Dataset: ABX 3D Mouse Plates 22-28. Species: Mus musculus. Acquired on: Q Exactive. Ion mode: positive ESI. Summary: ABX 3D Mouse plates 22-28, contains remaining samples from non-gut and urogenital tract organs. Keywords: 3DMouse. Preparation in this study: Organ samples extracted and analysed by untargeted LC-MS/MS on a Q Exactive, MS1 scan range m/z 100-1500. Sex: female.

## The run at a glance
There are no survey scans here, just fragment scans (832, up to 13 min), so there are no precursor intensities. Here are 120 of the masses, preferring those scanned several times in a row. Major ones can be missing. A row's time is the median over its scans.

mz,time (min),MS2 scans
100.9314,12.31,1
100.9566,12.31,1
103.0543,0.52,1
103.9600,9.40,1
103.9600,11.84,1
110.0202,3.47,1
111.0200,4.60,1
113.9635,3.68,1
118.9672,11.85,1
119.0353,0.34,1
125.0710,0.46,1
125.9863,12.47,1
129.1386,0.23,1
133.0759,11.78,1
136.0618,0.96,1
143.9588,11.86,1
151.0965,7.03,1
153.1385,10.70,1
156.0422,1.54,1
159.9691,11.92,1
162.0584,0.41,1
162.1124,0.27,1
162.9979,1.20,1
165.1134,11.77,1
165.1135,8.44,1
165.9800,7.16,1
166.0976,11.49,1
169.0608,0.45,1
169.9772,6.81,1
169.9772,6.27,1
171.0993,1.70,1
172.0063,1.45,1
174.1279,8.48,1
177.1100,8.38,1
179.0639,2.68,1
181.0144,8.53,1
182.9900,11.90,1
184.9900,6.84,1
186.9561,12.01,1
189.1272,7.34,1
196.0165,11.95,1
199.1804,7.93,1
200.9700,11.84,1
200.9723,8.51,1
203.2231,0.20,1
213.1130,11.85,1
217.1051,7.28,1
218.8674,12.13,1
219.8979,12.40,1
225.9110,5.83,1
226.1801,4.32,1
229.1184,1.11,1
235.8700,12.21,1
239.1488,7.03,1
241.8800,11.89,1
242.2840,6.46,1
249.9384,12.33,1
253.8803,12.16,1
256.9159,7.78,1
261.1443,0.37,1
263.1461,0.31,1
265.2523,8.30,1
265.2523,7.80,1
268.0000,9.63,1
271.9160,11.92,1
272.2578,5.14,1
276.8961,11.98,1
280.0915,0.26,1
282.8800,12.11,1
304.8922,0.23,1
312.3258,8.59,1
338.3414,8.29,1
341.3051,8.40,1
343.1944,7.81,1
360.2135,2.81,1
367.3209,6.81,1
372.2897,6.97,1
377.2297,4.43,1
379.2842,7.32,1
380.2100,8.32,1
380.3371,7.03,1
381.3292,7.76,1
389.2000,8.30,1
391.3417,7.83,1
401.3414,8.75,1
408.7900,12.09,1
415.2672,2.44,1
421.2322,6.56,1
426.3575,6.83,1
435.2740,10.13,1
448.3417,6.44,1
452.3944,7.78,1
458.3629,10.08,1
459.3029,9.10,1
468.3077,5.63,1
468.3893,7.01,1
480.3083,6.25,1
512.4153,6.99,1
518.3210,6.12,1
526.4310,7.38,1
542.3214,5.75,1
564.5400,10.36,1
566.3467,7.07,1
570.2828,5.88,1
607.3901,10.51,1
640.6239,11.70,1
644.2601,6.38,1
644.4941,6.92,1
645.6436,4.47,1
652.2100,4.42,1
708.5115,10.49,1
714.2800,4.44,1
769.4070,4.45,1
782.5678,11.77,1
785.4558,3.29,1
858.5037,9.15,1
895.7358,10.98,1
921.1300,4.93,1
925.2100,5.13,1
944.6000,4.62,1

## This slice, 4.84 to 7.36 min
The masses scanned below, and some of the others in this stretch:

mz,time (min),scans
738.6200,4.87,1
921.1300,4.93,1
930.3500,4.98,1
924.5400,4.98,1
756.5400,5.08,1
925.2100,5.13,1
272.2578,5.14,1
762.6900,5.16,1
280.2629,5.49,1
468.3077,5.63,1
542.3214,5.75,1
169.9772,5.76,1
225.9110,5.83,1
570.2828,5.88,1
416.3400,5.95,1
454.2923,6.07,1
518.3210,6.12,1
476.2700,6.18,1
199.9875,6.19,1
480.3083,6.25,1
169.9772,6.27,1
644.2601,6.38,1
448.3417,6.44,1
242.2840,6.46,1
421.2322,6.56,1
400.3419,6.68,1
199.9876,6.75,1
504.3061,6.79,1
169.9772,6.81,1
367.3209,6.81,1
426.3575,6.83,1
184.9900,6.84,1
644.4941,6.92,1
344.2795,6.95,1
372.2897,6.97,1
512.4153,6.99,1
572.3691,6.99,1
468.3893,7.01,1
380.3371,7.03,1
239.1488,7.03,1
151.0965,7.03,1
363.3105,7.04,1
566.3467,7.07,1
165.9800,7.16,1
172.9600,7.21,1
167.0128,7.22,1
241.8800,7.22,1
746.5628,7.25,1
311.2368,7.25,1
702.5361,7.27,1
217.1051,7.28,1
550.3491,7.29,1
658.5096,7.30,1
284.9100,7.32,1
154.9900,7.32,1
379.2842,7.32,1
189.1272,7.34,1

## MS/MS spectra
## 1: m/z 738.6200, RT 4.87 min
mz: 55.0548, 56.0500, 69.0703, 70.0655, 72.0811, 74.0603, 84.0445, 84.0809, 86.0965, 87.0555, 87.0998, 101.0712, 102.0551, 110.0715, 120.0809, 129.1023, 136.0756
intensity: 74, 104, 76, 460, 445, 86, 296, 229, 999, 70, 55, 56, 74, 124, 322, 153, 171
By mass alone: 136.0756 C8H10NO+, 129.1023 C6H13N2O+, 120.0809 C8H10N+, 110.0715 C5H8N3+, 102.0551 C4H8NO2+, 101.0712 C4H9N2O+, 87.0555 C3H7N2O+, 86.0965 C5H12N+, 84.0809 C5H10N+, 84.0445 C4H6NO+, 74.0603 C3H8NO+, 72.0811 C4H10N+, 70.0655 C4H8N+, 69.0703 C5H9+, 56.0500 C3H6N+, 55.0548 C4H7+.

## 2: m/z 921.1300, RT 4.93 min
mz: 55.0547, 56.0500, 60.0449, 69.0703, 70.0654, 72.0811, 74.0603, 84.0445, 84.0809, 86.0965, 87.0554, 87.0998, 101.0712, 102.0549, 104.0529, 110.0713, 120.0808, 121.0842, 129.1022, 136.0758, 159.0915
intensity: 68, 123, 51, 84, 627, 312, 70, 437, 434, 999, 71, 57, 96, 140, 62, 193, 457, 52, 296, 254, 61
By mass alone: 159.0915 C10H11N2+, 136.0758 C8H10NO+, 129.1022 C6H13N2O+, 120.0808 C8H10N+, 110.0713 C5H8N3+, 102.0549 C4H8NO2+, 101.0712 C4H9N2O+, 87.0554 C3H7N2O+, 86.0965 C5H12N+, 84.0809 C5H10N+, 84.0445 C4H6NO+, 74.0603 C3H8NO+, 72.0811 C4H10N+, 70.0654 C4H8N+, 69.0703 C5H9+, 60.0449 C2H6NO+, 56.0500 C3H6N+, 55.0547 C4H7+.

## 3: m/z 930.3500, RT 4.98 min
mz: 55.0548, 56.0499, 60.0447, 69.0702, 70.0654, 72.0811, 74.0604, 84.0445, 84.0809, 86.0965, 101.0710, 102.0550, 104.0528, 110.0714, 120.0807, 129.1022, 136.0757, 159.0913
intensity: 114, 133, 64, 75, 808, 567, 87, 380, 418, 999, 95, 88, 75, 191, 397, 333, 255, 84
By mass alone: 159.0913 C10H11N2+, 136.0757 C8H10NO+, 129.1022 C6H13N2O+, 120.0807 C8H10N+, 110.0714 C5H8N3+, 102.0550 C4H8NO2+, 101.0710 C4H9N2O+, 86.0965 C5H12N+, 84.0809 C5H10N+, 84.0445 C4H6NO+, 74.0604 C3H8NO+, 72.0811 C4H10N+, 70.0654 C4H8N+, 69.0702 C5H9+, 60.0447 C2H6NO+, 56.0499 C3H6N+, 55.0548 C4H7+.

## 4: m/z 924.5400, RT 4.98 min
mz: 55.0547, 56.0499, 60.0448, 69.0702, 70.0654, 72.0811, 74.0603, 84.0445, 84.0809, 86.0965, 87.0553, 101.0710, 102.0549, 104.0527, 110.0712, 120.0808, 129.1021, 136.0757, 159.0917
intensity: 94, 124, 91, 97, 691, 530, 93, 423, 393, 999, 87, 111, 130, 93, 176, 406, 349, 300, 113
By mass alone: 159.0917 C10H11N2+, 136.0757 C8H10NO+, 129.1021 C6H13N2O+, 120.0808 C8H10N+, 110.0712 C5H8N3+, 102.0549 C4H8NO2+, 101.0710 C4H9N2O+, 87.0553 C3H7N2O+, 86.0965 C5H12N+, 84.0809 C5H10N+, 84.0445 C4H6NO+, 74.0603 C3H8NO+, 72.0811 C4H10N+, 70.0654 C4H8N+, 69.0702 C5H9+, 60.0448 C2H6NO+, 56.0499 C3H6N+, 55.0547 C4H7+.

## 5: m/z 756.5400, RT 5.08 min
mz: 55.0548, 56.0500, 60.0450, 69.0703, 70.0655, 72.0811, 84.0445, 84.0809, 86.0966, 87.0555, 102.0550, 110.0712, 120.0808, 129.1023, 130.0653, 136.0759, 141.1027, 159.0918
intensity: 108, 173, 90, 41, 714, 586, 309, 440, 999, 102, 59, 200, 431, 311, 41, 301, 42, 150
By mass alone: 159.0918 C10H11N2+, 136.0759 C8H10NO+, 129.1023 C6H13N2O+, 120.0808 C8H10N+, 110.0712 C5H8N3+, 102.0550 C4H8NO2+, 87.0555 C3H7N2O+, 86.0966 C5H12N+, 84.0809 C5H10N+, 84.0445 C4H6NO+, 72.0811 C4H10N+, 70.0655 C4H8N+, 60.0450 C2H6NO+, 56.0500 C3H6N+, 55.0548 C4H7+.

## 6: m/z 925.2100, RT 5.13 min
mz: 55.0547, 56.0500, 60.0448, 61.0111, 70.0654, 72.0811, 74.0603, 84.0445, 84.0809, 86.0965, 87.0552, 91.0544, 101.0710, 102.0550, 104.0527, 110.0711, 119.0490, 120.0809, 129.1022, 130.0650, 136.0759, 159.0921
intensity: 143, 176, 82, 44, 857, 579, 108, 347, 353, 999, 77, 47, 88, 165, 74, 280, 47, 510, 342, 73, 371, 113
By mass alone: 159.0921 C10H11N2+, 136.0759 C8H10NO+, 130.0650 C9H8N+, 129.1022 C6H13N2O+, 120.0809 C8H10N+, 110.0711 C5H8N3+, 102.0550 C4H8NO2+, 101.0710 C4H9N2O+, 87.0552 C3H7N2O+, 86.0965 C5H12N+, 84.0809 C5H10N+, 84.0445 C4H6NO+, 74.0603 C3H8NO+, 72.0811 C4H10N+, 70.0654 C4H8N+, 60.0448 C2H6NO+, 56.0500 C3H6N+, 55.0547 C4H7+.

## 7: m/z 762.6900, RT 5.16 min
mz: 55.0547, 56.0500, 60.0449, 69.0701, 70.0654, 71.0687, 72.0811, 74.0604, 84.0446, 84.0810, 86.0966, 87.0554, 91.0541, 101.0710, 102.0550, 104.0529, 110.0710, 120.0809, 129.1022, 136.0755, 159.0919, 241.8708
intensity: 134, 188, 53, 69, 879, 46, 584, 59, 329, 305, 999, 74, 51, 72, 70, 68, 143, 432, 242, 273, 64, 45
By mass alone: 159.0919 C10H11N2+, 136.0755 C8H10NO+, 129.1022 C6H13N2O+, 120.0809 C8H10N+, 110.0710 C5H8N3+, 102.0550 C4H8NO2+, 101.0710 C4H9N2O+, 91.0541 C7H7+, 87.0554 C3H7N2O+, 86.0966 C5H12N+, 84.0810 C5H10N+, 84.0446 C4H6NO+, 74.0604 C3H8NO+, 72.0811 C4H10N+, 70.0654 C4H8N+, 69.0701 C5H9+, 60.0449 C2H6NO+, 56.0500 C3H6N+, 55.0547 C4H7+.

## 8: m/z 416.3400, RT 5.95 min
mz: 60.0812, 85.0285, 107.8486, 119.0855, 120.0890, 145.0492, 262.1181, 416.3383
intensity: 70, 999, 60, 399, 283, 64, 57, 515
By mass alone: 119.0855 C9H11+, 85.0285 C4H5O2+, 60.0812 C3H10N+.

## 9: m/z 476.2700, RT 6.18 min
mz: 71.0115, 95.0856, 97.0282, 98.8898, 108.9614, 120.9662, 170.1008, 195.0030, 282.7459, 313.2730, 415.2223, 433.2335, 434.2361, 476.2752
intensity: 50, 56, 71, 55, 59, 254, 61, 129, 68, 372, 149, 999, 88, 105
By mass alone: 97.0282 C5H5O2+, 95.0856 C7H11+.

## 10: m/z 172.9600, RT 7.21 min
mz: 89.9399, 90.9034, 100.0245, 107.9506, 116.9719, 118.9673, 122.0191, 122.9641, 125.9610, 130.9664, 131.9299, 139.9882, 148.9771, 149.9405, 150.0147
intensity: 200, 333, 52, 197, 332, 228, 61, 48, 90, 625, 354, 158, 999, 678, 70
Likely inorganic or metal-containing ion. Estimated probability 0.80.

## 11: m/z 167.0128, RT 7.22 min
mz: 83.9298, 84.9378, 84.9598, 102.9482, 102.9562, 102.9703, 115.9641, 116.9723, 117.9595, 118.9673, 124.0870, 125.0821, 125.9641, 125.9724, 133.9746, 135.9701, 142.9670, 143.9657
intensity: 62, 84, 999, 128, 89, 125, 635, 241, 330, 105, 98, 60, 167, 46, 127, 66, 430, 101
Likely inorganic or metal-containing ion. Estimated probability 0.80.

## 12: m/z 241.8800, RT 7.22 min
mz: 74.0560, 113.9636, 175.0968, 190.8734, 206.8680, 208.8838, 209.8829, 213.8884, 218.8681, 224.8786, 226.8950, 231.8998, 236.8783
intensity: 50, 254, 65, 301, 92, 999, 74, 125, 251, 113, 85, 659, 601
Likely inorganic or metal-containing ion. Estimated probability 0.80.

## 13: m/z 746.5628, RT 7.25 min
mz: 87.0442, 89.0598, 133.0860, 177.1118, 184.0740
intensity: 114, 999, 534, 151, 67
Tentative composition C37H80NO13+. Estimated probability 0.66. Likely class: Organooxygen compounds.
Peaks: m/z 87.0442 C4H7O2+; m/z 89.0598 C4H9O2+; m/z 133.0860 C6H13O3+; m/z 177.1118 C8H17O4+
Structure candidates for C37H76O13 [M+NH4]+, most likely first: CCCCCCCCCCCCCOCCOCCOCCOCCOCCOCCOCCOCCOCCOCCOCCOCCO (16%); CCCCCCCCCCCC(C)OCCOCCOCCOCCOCCOCCOCCOCCOCCOCCOCCOCCO (in silico) (6%); none of these (78%)

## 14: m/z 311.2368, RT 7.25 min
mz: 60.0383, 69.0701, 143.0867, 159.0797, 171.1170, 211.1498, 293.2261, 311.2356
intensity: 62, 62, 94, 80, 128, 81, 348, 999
Tentative composition C22H31O+. Estimated probability 0.86.
Peaks: m/z 69.0701 C5H9+; m/z 159.0797 C11H11O+ (loss of C11H20); m/z 171.1170 C13H15+ (loss of C9H16O); m/z 293.2261 C22H29+ (loss of H2O); m/z 311.2356 C22H31O+ precursor
Structure candidates for C22H30O [M+H]+, most likely first: C=C1CC=C2C=CC3C(CCC4(C)C(C(C)=O)CCC34)C2(C)C1 (24%); CC1CC2C3C=CC4=CCC=CC4(C)C3=CCC2(C)C1CCO (9%); C=CCC1CCC(c2ccc3c(c2)CCC(O)(CC=C)C3)CC1 (4%); none of these (63%)

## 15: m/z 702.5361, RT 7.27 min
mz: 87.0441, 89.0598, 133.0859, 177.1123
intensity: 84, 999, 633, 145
Likely formula C35H72O12 ([M+NH4]+, ion C35H76NO12+). Estimated probability 0.86. Likely class: Organooxygen compounds.
Peaks: m/z 87.0441 C4H7O2+; m/z 89.0598 C4H9O2+; m/z 133.0859 C6H13O3+; m/z 177.1123 C8H17O4+
Structure candidates for C35H72O12 [M+NH4]+, most likely first: CCCCCCCCCCCCCOCCOCCOCCOCCOCCOCCOCCOCCOCCOCCOCCO (46%); CC(C)CCCCCCCCCCOCCOCCOCCOCCOCCOCCOCCOCCOCCOCCOCCO (4%); none of these (50%)

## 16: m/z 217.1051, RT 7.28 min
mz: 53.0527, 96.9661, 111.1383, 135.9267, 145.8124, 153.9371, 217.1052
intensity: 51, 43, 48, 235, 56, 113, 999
Likely inorganic or metal-containing ion. A better scan would help confirm this. Estimated probability 0.78.

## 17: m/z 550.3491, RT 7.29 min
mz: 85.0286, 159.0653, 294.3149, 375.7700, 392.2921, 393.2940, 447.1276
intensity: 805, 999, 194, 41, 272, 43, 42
A weak lead: PE O-22:2;O, C27H52NO8P, [M+H]+. Estimated probability 0.84.
Peaks: m/z 85.0286 C4H5O2+; m/z 159.0653 C7H11O4+; m/z 294.3149 C20H40N+; m/z 392.2921 C20H43NO4P+ (loss of C7H10O4)

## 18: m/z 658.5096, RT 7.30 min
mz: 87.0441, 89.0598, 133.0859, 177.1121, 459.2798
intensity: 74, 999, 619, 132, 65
Likely formula C33H68O11 ([M+NH4]+, ion C33H72NO11+). Estimated probability 0.78.
Peaks: m/z 87.0441 C4H7O2+; m/z 89.0598 C4H9O2+; m/z 133.0859 C6H13O3+; m/z 177.1121 C8H17O4+; m/z 459.2798 C20H43O11+ (loss of C13H29N)
Structure candidates for C33H68O11 [M+NH4]+, most likely first: C13-Alcohol-10-ethoxylate, CCCCCCCCCCCCCOCCOCCOCCOCCOCCOCCOCCOCCOCCOCCO (23%); CCCCCCCCCCCC(C)OCCOCCOCCOCCOCCOCCOCCOCCOCCOCCO (20%); CC(C)CCCCCCCCCCOCCOCCOCCOCCOCCOCCOCCOCCOCCOCCO (5%); none of these (52%)

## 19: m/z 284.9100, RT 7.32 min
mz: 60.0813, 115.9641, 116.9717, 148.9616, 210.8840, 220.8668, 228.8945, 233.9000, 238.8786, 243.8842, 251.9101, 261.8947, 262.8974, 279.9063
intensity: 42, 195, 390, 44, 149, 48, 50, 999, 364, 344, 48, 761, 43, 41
Likely inorganic or metal-containing ion. Estimated probability 0.80.

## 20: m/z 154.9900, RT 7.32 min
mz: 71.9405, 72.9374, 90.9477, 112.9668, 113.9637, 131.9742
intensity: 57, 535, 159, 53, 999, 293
Likely inorganic or metal-containing ion. Estimated probability 0.80.

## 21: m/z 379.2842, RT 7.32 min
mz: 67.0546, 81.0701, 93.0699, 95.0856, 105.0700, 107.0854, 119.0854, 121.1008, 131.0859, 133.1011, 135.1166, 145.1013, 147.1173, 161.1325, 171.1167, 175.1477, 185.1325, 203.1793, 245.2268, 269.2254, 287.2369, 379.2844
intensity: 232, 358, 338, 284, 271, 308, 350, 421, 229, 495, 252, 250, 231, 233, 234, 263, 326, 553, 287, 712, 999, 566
Likely formula C23H38O4 ([M+H]+, ion C23H39O4+). Estimated probability 0.99. Likely class: Glycerolipids.
Peaks: m/z 67.0546 C5H7+; m/z 81.0701 C6H9+; m/z 93.0699 C7H9+; m/z 95.0856 C7H11+; m/z 105.0700 C8H9+; m/z 107.0854 C8H11+; m/z 119.0854 C9H11+; m/z 121.1008 C9H13+; m/z 131.0859 C10H11+; m/z 133.1011 C10H13+; m/z 135.1166 C10H15+; m/z 145.1013 C11H13+; m/z 147.1173 C11H15+; m/z 161.1325 C12H17+; m/z 171.1167 C13H15+; m/z 175.1477 C13H19+; m/z 185.1325 C14H17+; m/z 203.1793 C15H23+ (loss of C8H16O4); m/z 245.2268 C18H29+ (loss of C5H10O4); m/z 269.2254 C20H29+; m/z 287.2369 C20H31O+ (loss of C3H8O3); m/z 379.2844 C23H39O4+ precursor

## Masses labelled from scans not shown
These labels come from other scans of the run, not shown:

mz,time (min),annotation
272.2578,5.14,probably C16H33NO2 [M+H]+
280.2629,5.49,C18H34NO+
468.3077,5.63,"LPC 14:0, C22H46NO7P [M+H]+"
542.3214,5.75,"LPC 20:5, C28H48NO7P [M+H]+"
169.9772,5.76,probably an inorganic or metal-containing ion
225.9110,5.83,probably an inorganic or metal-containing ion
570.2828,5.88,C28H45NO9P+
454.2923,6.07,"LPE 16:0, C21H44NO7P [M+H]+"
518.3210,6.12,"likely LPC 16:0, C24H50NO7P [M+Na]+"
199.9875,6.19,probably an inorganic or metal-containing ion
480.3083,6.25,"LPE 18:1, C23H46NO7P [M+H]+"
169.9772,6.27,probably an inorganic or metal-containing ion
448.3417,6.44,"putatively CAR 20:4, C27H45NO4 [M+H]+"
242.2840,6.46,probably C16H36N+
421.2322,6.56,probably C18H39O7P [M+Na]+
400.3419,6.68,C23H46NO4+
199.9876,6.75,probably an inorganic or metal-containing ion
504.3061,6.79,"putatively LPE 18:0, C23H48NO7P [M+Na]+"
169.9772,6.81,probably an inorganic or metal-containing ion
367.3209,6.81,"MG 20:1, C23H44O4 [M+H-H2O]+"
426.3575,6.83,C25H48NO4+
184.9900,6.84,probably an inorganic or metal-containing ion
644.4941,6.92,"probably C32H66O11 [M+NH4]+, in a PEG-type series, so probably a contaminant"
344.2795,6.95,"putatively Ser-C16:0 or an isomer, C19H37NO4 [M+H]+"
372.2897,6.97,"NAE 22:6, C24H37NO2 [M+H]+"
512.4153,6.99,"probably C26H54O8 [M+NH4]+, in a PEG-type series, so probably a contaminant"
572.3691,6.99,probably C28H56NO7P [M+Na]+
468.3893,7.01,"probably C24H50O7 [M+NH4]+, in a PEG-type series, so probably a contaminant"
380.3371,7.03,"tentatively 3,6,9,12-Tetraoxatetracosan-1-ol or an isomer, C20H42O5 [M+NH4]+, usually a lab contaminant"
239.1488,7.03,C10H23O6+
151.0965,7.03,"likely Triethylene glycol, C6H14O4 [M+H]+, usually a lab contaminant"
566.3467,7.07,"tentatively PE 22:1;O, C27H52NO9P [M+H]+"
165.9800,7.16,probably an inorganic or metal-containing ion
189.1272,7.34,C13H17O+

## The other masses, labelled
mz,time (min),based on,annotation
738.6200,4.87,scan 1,unknown
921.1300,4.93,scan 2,unknown
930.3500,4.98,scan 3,unknown
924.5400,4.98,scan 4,unknown
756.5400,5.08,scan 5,unknown
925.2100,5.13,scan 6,unknown
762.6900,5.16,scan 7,unknown
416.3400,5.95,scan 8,unknown
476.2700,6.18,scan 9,unknown
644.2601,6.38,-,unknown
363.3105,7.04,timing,"probably [M+H]+ of the molecule that gives 380.3371 (tentatively 3,6,9,12-Tetraoxatetracosan-1-ol or an isomer), usually a lab contaminant"
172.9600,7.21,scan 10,probably an inorganic or metal-containing ion
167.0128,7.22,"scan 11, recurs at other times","probably an inorganic or metal-containing ion (perhaps background, or a peak's tail)"
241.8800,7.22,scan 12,probably an inorganic or metal-containing ion
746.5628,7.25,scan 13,tentatively C37H80NO13+
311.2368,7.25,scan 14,tentatively C22H31O+
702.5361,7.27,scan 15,probably C35H72O12 [M+NH4]+
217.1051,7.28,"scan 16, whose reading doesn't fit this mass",unknown
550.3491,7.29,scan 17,"tentatively PE O-22:2;O, C27H52NO8P [M+H]+"
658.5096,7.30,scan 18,probably C33H68O11 [M+NH4]+
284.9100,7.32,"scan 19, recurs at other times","probably an inorganic or metal-containing ion (perhaps background, or a peak's tail)"
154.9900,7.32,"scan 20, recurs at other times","probably an inorganic or metal-containing ion (perhaps background, or a peak's tail)"
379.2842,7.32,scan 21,probably C23H38O4 [M+H]+

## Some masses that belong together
- At 7.03 min, 2 masses probably come from one molecule, tentatively 3,6,9,12-Tetraoxatetracosan-1-ol or an isomer (C20H42O5), usually a lab contaminant: 380.3371 [M+NH4]+ and 363.3105 [M+H]+.